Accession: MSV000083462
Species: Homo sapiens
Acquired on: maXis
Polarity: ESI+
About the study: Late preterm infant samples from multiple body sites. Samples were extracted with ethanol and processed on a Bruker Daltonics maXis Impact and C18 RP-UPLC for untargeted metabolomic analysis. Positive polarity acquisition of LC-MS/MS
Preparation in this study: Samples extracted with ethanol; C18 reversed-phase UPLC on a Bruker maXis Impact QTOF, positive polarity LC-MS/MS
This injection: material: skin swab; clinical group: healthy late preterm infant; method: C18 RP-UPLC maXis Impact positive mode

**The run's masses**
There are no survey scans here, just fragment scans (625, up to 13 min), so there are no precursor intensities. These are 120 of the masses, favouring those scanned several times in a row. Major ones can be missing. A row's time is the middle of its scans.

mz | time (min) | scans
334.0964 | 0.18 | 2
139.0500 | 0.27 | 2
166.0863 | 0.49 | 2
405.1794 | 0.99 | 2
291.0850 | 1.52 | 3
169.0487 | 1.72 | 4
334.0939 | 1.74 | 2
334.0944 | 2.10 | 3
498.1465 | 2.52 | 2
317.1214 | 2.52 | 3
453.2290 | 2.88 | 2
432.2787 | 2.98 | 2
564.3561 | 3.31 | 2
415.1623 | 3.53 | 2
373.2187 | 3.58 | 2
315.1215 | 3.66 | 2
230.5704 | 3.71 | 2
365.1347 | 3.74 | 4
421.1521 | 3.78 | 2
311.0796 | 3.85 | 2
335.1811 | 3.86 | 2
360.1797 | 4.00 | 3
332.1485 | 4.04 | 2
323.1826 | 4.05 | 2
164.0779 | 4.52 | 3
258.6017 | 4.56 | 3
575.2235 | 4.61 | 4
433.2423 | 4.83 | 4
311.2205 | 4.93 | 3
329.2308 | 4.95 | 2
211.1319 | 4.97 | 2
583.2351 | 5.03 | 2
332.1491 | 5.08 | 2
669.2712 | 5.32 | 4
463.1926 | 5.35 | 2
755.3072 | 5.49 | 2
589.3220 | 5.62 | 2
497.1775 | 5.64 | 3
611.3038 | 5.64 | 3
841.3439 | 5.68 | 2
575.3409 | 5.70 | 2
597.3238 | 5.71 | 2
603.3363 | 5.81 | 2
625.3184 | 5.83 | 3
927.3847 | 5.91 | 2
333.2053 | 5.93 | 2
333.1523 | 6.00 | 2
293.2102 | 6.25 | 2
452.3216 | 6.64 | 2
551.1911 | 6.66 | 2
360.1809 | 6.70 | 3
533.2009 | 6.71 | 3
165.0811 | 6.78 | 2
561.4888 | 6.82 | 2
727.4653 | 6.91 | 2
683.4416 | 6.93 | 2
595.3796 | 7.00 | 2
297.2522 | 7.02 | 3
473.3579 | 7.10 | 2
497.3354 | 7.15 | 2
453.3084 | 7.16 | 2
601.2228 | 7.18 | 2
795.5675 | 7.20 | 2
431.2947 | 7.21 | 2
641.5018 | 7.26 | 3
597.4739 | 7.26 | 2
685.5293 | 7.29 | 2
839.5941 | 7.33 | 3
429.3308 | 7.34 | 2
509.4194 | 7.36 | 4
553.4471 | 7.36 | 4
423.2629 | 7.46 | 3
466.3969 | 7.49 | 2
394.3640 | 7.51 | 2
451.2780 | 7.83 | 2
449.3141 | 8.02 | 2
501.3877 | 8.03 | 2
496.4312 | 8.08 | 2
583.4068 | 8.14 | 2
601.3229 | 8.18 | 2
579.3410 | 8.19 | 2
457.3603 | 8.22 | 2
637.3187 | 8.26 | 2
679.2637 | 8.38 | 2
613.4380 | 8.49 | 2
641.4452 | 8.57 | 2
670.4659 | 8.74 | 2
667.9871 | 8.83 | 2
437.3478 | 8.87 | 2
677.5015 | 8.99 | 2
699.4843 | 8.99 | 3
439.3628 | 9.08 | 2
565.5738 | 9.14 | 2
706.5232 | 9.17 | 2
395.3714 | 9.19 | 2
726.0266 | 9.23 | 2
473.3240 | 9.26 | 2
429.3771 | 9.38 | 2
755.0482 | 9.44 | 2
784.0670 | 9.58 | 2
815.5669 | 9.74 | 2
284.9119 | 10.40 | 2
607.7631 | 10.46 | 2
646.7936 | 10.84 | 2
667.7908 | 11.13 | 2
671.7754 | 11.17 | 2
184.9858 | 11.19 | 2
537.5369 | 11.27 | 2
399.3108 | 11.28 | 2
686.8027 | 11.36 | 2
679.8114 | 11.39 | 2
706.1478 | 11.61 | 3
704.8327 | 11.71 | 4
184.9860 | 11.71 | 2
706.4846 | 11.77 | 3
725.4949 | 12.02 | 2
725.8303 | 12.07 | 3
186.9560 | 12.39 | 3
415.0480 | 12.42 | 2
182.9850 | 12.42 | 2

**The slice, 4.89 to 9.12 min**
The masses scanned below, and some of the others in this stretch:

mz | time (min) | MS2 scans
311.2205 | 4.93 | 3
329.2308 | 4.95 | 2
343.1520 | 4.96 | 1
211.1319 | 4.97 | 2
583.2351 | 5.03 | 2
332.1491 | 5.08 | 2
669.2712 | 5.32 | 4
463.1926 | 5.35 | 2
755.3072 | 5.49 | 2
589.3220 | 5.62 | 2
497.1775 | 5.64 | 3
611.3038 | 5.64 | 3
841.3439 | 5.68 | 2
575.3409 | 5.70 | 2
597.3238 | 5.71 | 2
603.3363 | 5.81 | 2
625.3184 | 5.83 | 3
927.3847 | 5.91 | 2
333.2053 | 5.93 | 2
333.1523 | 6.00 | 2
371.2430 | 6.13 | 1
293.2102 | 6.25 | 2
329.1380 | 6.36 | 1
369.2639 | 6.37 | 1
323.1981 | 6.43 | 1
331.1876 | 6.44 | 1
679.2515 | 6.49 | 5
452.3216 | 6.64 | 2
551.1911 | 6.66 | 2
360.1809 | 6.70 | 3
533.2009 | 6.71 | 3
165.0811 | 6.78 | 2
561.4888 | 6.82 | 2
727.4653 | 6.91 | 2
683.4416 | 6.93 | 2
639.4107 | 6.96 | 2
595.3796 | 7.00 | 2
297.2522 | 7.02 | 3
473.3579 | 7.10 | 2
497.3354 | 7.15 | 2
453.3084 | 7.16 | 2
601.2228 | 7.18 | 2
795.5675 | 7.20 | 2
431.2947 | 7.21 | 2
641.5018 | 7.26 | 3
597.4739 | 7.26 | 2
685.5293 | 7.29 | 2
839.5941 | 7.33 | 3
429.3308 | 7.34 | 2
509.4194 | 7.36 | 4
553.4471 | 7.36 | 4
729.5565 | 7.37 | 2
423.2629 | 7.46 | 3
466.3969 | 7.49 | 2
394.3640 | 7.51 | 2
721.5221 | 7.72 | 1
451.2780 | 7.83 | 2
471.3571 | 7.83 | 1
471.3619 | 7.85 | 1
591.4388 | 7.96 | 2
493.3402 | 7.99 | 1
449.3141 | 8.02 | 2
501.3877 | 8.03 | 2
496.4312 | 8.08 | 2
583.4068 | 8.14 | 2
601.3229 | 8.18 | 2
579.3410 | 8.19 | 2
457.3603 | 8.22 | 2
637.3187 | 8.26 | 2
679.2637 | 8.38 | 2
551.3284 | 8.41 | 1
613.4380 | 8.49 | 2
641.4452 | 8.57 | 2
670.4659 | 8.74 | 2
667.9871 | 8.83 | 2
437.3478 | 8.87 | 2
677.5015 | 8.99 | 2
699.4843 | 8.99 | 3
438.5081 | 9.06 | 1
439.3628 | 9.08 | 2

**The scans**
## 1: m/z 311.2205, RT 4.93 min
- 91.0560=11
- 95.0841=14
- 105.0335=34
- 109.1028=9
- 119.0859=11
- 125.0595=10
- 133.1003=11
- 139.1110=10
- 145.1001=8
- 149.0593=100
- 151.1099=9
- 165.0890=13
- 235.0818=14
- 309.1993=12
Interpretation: Composition C18H31O4+; not identified further. This scan alone may not settle the call. (p = 0.97).
Peak assignments:
  95.0841 = C7H11+
  105.0335 = C7H5O+
  119.0859 = C9H11+
  125.0595 = C7H9O2+
  133.1003 = C10H13+
  139.1110 = C9H15O+
  145.1001 = C11H13+
  149.0593 = C9H9O2+
  151.1099 = C10H15O+
  165.0890 = C10H13O2+

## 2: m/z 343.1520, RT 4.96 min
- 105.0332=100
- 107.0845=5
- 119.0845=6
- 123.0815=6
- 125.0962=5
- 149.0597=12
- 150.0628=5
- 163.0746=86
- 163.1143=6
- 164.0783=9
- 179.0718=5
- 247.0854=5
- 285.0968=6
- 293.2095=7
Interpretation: C20H23O5+; most likely C20H22O5 as [M+H]+. No structure assigned. (p = 0.80).
Peak assignments:
  105.0332 = C7H5O+
  107.0845 = C8H11+
  119.0845 = C9H11+
  123.0815 = C8H11O+
  125.0962 = C8H13O+
  149.0597 = C9H9O2+
  163.0746 = C10H11O2+

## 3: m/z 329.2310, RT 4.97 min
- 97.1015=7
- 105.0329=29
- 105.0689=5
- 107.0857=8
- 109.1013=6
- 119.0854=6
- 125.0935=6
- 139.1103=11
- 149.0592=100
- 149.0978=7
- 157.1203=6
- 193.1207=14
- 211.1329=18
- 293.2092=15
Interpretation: C18H33O5+; most likely C18H32O5 as [M+H]+. No structure assigned. (p = 0.80).
Peak assignments:
  97.1015 = C7H13+
  105.0329 = C7H5O+
  105.0689 = C8H9+
  107.0857 = C8H11+
  109.1013 = C8H13+
  119.0854 = C9H11+
  139.1103 = C9H15O+
  149.0592 = C9H9O2+
  157.1203 = C9H17O2+
  211.1329 = C12H19O3+
  293.2092 = C18H29O3+

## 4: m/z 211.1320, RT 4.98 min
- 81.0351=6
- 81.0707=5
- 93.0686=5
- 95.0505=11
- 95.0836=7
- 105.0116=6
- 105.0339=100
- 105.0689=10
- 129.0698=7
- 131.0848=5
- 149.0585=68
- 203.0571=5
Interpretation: C12H19O3+; most likely C12H18O3 as [M+H]+. No structure assigned. This scan alone may not settle the call. (p = 0.76).
Peak assignments:
  81.0707 = C6H9+
  93.0686 = C7H9+
  95.0505 = C6H7O+
  95.0836 = C7H11+
  105.0339 = C7H5O+
  105.0689 = C8H9+
  129.0698 = C10H9+
  131.0848 = C10H11+
  149.0585 = C9H9O2+

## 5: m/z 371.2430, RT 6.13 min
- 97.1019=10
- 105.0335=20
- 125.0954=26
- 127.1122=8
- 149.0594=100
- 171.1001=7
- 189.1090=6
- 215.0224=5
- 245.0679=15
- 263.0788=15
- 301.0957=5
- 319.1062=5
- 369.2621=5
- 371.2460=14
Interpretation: Ion formula probably C20H35O6+. Another ion of the same compound would help confirm this. (p = 0.55).
Peak assignments:
  97.1019 = C7H13+
  105.0335 = C7H5O+
  125.0954 = C8H13O+
  127.1122 = C8H15O+
  149.0594 = C9H9O2+
  171.1001 = C9H15O3+
  189.1090 = C9H17O4+

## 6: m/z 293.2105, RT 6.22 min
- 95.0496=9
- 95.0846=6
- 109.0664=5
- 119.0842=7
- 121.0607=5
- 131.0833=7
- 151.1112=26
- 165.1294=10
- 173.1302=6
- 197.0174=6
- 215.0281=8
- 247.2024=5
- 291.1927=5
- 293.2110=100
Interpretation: Ion formula probably C18H29O3+. (p = 0.74).
Peak assignments:
  95.0496 = C6H7O+
  95.0846 = C7H11+
  119.0842 = C9H11+
  131.0833 = C10H11+
  151.1112 = C10H15O+
  173.1302 = C13H17+
  247.2024 = C17H27O+
  293.2110 = C18H29O3+ precursor

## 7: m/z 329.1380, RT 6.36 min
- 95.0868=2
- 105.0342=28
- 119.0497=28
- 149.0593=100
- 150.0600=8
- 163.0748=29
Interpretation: [M+H]+ of C19H20O5; best candidate, uncertain: 2-(2-benzoyloxyethoxy)ethyl 4-methylbenzoate, Cc1ccc(C(=O)OCCOCCOC(=O)c2ccccc2)cc1. (p = 0.60). Likely class: Benzene and substituted derivatives.
Peak assignments:
  105.0342 = C7H5O+
  119.0497 = C8H7O+
  149.0593 = C9H9O2+
  163.0748 = C10H11O2+
Possible structures for C19H20O5 [M+H]+ (probability):
  2-(2-benzoyloxyethoxy)ethyl 4-methylbenzoate, Cc1ccc(C(=O)OCCOCCOC(=O)c2ccccc2)cc1, p=0.60
  something else, p=0.40

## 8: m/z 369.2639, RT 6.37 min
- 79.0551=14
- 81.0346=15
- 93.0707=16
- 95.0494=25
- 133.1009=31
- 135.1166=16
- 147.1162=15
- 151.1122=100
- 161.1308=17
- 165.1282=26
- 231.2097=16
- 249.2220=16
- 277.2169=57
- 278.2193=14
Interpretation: Probably MG 18:3;O, C21H36O5, as [M+H]+. (p = 0.72).
Peak assignments:
  79.0551 = C6H7+
  81.0346 = C5H5O+
  93.0707 = C7H9+
  95.0494 = C6H7O+
  133.1009 = C10H13+
  135.1166 = C10H15+
  147.1162 = C11H15+
  151.1122 = C10H15O+
  161.1308 = C12H17+
  165.1282 = C11H17O+
  231.2097 = C17H27+
  249.2220 = C17H29O+
  277.2169 = C18H29O2+

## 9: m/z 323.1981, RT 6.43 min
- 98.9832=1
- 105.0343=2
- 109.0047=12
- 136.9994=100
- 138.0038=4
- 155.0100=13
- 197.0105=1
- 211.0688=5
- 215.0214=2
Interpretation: Likely butyl 3-dibutoxyphosphorylpropanoate, CCCCOC(=O)CCP(=O)(OCCCC)OCCCC (C15H31O5P, [M+H]+). (p = 0.72). Likely class: Organic phosphonic acids and derivatives.
Peak assignments:
  109.0047 = C2H6O3P+
  136.9994 = C3H6O4P+
  155.0100 = C3H8O5P+
Possible structures for C15H31O5P [M+H]+ (probability):
  butyl 3-dibutoxyphosphorylpropanoate, CCCCOC(=O)CCP(=O)(OCCCC)OCCCC, p=0.72
  something else, p=0.28

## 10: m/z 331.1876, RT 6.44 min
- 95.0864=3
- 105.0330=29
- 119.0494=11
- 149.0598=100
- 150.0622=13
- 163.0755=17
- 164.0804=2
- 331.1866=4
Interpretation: Ion formula probably C18H28NaO4+. This scan alone may not settle the call. (p = 0.63).
Peak assignments:
  105.0330 = C7H5O+
  119.0494 = C8H7O+
  149.0598 = C9H9O2+
  163.0755 = C10H11O2+
  331.1866 = C18H28NaO4+ precursor
Possible structures for C18H28O4 [M+Na]+ (probability):
  2-(2-heptoxyethoxy)ethyl benzoate, CCCCCCCOCCOCCOC(=O)c1ccccc1, p=0.31
  something else, p=0.69

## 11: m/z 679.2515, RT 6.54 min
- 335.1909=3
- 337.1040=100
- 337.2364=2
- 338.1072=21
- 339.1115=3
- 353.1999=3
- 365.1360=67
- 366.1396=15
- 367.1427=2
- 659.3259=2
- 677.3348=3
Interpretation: Ion formula probably C38H40NaO10+. Another ion of the same compound would help confirm this. (p = 0.69)

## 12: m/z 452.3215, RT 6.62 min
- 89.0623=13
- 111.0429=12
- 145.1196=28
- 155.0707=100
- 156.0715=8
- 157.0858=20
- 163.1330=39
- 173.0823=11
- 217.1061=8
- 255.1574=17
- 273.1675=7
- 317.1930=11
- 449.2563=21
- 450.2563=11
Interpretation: [M+NH4]+ of C22H42O8; best candidate, uncertain: Bis[2-(2-butoxyethoxy)ethyl] hexandioate, CCCCOCCOCCOC(=O)CCCCC(=O)OCCOCCOCCCC. (p = 0.66).
Peak assignments:
  111.0429 = C6H7O2+
  155.0707 = C8H11O3+
  157.0858 = C8H13O3+
  163.1330 = C8H19O3+
  217.1061 = C10H17O5+
Possible structures for C22H42O8 [M+NH4]+ (probability):
  Bis[2-(2-butoxyethoxy)ethyl] hexandioate, CCCCOCCOCCOC(=O)CCCCC(=O)OCCOCCOCCCC, p=0.66
  bis[2-[2-(2-methylpropoxy)ethoxy]ethyl] hexanedioate, CC(C)COCCOCCOC(=O)CCCCC(=O)OCCOCCOCC(C)C, p=0.05
  something else, p=0.29

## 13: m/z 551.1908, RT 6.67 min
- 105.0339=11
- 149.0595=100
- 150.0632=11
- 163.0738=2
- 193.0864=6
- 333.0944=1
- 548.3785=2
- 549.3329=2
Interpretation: Ion formula probably C30H31O10+. This scan alone may not settle the call. (p = 0.79).
Peak assignments:
  105.0339 = C7H5O+
  149.0595 = C9H9O2+
  193.0864 = C11H13O3+

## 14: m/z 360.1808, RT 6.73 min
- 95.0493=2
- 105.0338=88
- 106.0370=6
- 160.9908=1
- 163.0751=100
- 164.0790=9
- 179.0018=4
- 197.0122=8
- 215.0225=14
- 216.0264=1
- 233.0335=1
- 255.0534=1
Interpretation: [M+NH4]+ of C20H22O5; best candidate, uncertain: Di(propylene glycol) dibenzoate, CC(COCC(C)OC(=O)c1ccccc1)OC(=O)c1ccccc1. (p = 0.62). Likely class: Benzene and substituted derivatives.
Peak assignments:
  105.0338 = C7H5O+
  163.0751 = C10H11O2+
Possible structures for C20H22O5 [M+NH4]+ (probability):
  Di(propylene glycol) dibenzoate, CC(COCC(C)OC(=O)c1ccccc1)OC(=O)c1ccccc1, p=0.62
  2-(2-benzoyloxypropoxy)propyl benzoate, CC(COC(=O)c1ccccc1)OCC(C)OC(=O)c1ccccc1, p=0.14
  2-(1-benzoyloxypropan-2-yloxy)propyl benzoate, CC(COC(=O)c1ccccc1)OC(C)COC(=O)c1ccccc1, p=0.06
  3-(3-benzoyloxypropoxy)propyl benzoate, O=C(OCCCOCCCOC(=O)c1ccccc1)c1ccccc1, p=0.04
  something else, p=0.14

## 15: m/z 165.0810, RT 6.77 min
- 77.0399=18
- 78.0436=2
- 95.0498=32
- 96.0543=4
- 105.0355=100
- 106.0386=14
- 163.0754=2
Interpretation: Ion formula probably C10H11O2+. What was isolated is the M+2 isotope of that ion.

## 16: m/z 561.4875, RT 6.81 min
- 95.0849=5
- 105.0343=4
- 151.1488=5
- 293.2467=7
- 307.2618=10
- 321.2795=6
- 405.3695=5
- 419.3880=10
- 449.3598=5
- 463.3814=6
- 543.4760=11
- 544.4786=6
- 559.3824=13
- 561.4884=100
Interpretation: Composition C36H65O4+; not identified further. (p = 1.00). Likely class: Fatty Acyls.
Peak assignments:
  95.0849 = C7H11+
  105.0343 = C7H5O+
  151.1488 = C11H19+
  293.2467 = C19H33O2+
  307.2618 = C20H35O2+
  321.2795 = C21H37O2+
  405.3695 = C27H49O2+
  419.3880 = C28H51O2+
  449.3598 = C28H49O4+
  463.3814 = C29H51O4+
  543.4760 = C36H63O3+
  561.4884 = C36H65O4+ precursor

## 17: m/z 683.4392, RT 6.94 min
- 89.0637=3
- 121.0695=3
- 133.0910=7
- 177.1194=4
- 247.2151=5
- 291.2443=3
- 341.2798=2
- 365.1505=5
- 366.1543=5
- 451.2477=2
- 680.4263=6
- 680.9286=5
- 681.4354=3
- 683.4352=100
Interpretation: Ion formula probably C35H64NaO11+. This scan alone may not settle the call.

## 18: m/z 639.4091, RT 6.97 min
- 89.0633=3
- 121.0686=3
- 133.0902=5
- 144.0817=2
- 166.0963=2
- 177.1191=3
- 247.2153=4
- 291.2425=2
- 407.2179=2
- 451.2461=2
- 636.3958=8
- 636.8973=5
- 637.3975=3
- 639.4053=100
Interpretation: Ion formula probably C33H60NaO10+. This scan alone may not settle the call.

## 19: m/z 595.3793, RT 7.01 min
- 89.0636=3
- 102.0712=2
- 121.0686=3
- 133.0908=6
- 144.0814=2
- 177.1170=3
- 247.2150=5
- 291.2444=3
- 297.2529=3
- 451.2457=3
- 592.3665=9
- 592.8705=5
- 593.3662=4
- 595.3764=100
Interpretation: Ion formula probably C31H56NaO9+. This scan alone may not settle the call.

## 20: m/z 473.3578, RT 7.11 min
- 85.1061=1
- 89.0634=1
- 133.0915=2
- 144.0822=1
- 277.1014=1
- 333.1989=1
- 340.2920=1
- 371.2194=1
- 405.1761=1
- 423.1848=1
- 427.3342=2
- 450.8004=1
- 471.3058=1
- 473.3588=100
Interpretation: Ion formula probably C30H49O4+. This scan alone may not settle the call.

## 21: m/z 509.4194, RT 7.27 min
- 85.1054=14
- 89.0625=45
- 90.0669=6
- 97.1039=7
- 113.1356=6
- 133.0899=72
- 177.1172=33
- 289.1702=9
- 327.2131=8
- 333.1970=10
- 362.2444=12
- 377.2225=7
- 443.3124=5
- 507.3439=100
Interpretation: Ion formula probably C26H57N2O7+. Another ion of the same compound would help confirm this. Some main peaks are unassigned, so the spectrum may be mixed.

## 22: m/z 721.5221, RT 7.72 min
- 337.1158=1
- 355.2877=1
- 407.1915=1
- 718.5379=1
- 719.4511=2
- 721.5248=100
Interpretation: Ion formula probably C40H74NaO9+. Another ion of the same compound would help confirm this.

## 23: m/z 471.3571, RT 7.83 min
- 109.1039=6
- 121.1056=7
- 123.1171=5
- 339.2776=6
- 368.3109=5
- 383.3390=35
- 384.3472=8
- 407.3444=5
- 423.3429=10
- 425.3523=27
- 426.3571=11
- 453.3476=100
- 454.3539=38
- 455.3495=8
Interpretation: Ion formula probably C29H47N2O3+. This scan alone may not settle the call. (p = 0.82).
Peak assignments:
  123.1171 = C9H15+
  339.2776 = C23H35N2+
  368.3109 = C22H42NO3+
  383.3390 = C26H43N2+
  407.3444 = C28H43N2+
  425.3523 = C28H45N2O+
  453.3476 = C29H45N2O2+

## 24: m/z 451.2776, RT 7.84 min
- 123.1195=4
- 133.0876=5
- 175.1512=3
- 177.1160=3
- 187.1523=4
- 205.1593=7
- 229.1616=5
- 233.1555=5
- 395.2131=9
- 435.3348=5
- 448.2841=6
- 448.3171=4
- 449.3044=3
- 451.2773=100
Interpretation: Ion formula probably C27H40NaO4+. Another ion of the same compound would help confirm this.

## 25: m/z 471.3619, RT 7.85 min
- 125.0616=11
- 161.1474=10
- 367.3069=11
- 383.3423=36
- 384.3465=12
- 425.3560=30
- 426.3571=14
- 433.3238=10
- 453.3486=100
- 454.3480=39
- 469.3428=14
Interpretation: Ion formula probably C29H47N2O3+. This scan alone may not settle the call. (p = 0.70).
Peak assignments:
  367.3069 = C25H39N2+
  383.3423 = C26H43N2+
  453.3486 = C29H45N2O2+

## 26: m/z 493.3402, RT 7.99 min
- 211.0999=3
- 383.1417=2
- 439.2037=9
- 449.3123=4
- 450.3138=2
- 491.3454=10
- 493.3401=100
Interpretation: Ion formula probably C29H46N2NaO3+. Another ion of the same compound would help confirm this.

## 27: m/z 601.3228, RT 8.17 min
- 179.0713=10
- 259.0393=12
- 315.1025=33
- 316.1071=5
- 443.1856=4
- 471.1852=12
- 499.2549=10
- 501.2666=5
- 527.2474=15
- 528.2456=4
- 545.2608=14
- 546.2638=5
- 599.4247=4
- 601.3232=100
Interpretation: Formula candidates: C30H49O12+ 0.30. Mass differences fit C4H8 to 545.2608.

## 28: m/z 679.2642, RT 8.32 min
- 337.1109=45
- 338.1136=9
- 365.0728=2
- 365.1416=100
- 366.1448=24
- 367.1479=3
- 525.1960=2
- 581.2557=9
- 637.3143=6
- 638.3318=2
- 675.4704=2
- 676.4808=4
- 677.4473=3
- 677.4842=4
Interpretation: Formula candidates: C33H43O15+ 0.30.

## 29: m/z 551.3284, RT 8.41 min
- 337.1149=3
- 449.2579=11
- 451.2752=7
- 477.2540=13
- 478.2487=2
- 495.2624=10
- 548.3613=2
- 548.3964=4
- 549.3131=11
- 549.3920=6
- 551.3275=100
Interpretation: C33H44FN2O4+; most likely C33H43FN2O4 as [M+H]+. No structure assigned. This scan alone may not settle the call. (p = 0.71).
Peak assignments:
  337.1149 = C19H17N2O4+
  477.2540 = C29H34FN2O3+
  495.2624 = C29H36FN2O4+
  551.3275 = C33H44FN2O4+ precursor
Possible structures for C33H43FN2O4 [M+H]+ (probability):
  Cc1nc2c(cc(C3CCC(C)(C)CC3)n2C)c(-c2cc(F)c3c(c2C)CCCO3)c1C(OC(C)(C)C)C(=O)O, p=0.27
  something else, p=0.73

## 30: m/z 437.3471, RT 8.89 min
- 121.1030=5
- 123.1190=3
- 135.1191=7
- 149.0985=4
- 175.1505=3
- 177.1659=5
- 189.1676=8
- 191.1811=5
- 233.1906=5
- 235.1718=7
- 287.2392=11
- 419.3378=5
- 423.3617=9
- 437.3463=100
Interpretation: Unknown.

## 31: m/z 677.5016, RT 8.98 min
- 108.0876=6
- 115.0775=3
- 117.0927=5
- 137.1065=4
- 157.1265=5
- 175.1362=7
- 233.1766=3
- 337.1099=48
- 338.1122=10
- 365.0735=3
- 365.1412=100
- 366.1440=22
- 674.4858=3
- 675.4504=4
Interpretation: Ion formula probably C37H70N2NaO7+. This scan alone may not settle the call. (p = 0.63).
Peak assignments:
  137.1065 = C8H13N2+
Possible structures for C37H70N2O7 [M+Na]+ (probability):
  CC(C)CCCCCCCCCCCC(=O)OC(CCCCCCCCCCCC(C)C)CC(=O)NCC(=O)NC(CO)C(=O)O, p=0.31
  something else, p=0.69

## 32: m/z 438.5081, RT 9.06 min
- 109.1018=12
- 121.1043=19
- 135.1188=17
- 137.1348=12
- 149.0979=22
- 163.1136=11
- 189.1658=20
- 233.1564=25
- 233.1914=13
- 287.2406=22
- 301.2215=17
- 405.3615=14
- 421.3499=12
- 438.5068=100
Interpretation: By mass alone: 109.1018 C8H13+.

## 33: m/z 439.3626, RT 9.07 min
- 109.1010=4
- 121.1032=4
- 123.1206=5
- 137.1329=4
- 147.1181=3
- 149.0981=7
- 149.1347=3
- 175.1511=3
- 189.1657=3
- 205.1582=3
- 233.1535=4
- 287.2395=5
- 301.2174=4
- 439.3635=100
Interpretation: By mass alone: 137.1329 C10H17+.

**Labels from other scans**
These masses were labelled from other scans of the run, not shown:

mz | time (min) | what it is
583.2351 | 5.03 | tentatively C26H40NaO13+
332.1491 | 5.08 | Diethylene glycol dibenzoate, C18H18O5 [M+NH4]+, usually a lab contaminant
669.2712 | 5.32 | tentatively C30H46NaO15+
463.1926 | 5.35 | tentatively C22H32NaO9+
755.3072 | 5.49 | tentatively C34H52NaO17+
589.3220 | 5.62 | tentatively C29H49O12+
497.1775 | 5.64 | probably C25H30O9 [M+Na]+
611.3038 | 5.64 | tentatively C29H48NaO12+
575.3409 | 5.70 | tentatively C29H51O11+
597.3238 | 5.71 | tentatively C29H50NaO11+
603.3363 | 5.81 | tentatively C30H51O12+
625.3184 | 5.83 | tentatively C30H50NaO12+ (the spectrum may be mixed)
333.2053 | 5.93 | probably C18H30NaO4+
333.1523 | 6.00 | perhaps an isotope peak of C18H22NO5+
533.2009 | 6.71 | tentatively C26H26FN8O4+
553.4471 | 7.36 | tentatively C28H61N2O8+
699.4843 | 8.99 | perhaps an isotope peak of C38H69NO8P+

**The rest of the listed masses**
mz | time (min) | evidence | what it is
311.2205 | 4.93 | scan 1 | probably C18H31O4+
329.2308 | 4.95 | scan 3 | probably C18H32O5 [M+H]+
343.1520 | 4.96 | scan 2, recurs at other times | probably C20H22O5 [M+H]+ (perhaps background, or a peak's tail)
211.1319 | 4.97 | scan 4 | probably C12H18O3 [M+H]+
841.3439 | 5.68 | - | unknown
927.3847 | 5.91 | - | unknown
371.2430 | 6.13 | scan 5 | tentatively C20H35O6+
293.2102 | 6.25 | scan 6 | tentatively C18H29O3+
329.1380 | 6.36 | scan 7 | tentatively 2-(2-benzoyloxyethoxy)ethyl 4-methylbenzoate, C19H20O5 [M+H]+, usually a lab contaminant
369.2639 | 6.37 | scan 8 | likely MG 18:3;O, C21H36O5 [M+H]+
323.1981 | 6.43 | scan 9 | likely butyl 3-dibutoxyphosphorylpropanoate, C15H31O5P [M+H]+, usually a lab contaminant
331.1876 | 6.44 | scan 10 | tentatively C18H28NaO4+
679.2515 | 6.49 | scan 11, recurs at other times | tentatively C38H40NaO10+ (perhaps background, or a peak's tail)
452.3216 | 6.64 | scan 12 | tentatively Bis[2-(2-butoxyethoxy)ethyl] hexandioate, C22H42O8 [M+NH4]+, usually a lab contaminant
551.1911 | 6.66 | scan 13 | tentatively C30H31O10+
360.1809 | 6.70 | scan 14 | tentatively Di(propylene glycol) dibenzoate, C20H22O5 [M+NH4]+, usually a lab contaminant
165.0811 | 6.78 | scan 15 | perhaps an isotope peak of C10H11O2+
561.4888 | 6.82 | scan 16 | C36H65O4+
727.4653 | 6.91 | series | likely an ethoxylated polymer, one of a series with steps of C2H4O
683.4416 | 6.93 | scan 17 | tentatively C35H64NaO11+, in a PEG-type series, so probably a contaminant
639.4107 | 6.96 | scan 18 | tentatively C33H60NaO10+
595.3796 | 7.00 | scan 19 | tentatively C31H56NaO9+
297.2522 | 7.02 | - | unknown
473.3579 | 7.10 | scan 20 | tentatively C30H49O4+
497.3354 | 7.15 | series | likely an ethoxylated polymer, one of a series with steps of C2H4O
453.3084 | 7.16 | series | likely an ethoxylated polymer, one of a series with steps of C2H4O
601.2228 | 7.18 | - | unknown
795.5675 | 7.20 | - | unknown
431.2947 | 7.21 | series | likely an ethoxylated polymer, one of a series with steps of C2H4O
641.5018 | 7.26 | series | likely an ethoxylated polymer, one of a series with steps of C2H4O
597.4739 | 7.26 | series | likely an ethoxylated polymer, one of a series with steps of C2H4O
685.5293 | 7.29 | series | likely an ethoxylated polymer, one of a series with steps of C2H4O
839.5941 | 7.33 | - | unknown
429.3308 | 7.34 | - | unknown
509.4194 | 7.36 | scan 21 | tentatively C26H57N2O7+ (the spectrum may be mixed)
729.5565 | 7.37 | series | likely an ethoxylated polymer, one of a series with steps of C2H4O
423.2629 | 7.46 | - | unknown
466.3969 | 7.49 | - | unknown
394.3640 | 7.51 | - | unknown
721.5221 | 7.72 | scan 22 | tentatively C40H74NaO9+
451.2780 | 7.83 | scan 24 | tentatively C27H40NaO4+
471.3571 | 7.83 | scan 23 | tentatively C29H47N2O3+
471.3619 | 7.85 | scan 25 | tentatively C29H47N2O3+
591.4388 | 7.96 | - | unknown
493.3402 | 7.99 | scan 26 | tentatively C29H46N2NaO3+
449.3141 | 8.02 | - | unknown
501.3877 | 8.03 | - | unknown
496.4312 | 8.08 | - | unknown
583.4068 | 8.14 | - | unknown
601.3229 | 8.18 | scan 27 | unknown
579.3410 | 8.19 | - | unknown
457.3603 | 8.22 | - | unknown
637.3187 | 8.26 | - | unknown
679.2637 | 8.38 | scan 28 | unknown
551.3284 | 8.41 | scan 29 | probably C33H43FN2O4 [M+H]+
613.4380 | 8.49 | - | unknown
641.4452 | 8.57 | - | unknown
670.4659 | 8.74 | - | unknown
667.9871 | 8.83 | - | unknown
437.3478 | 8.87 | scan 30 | unknown
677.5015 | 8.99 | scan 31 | tentatively C37H70N2NaO7+
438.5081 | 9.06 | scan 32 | unknown
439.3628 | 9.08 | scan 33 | unknown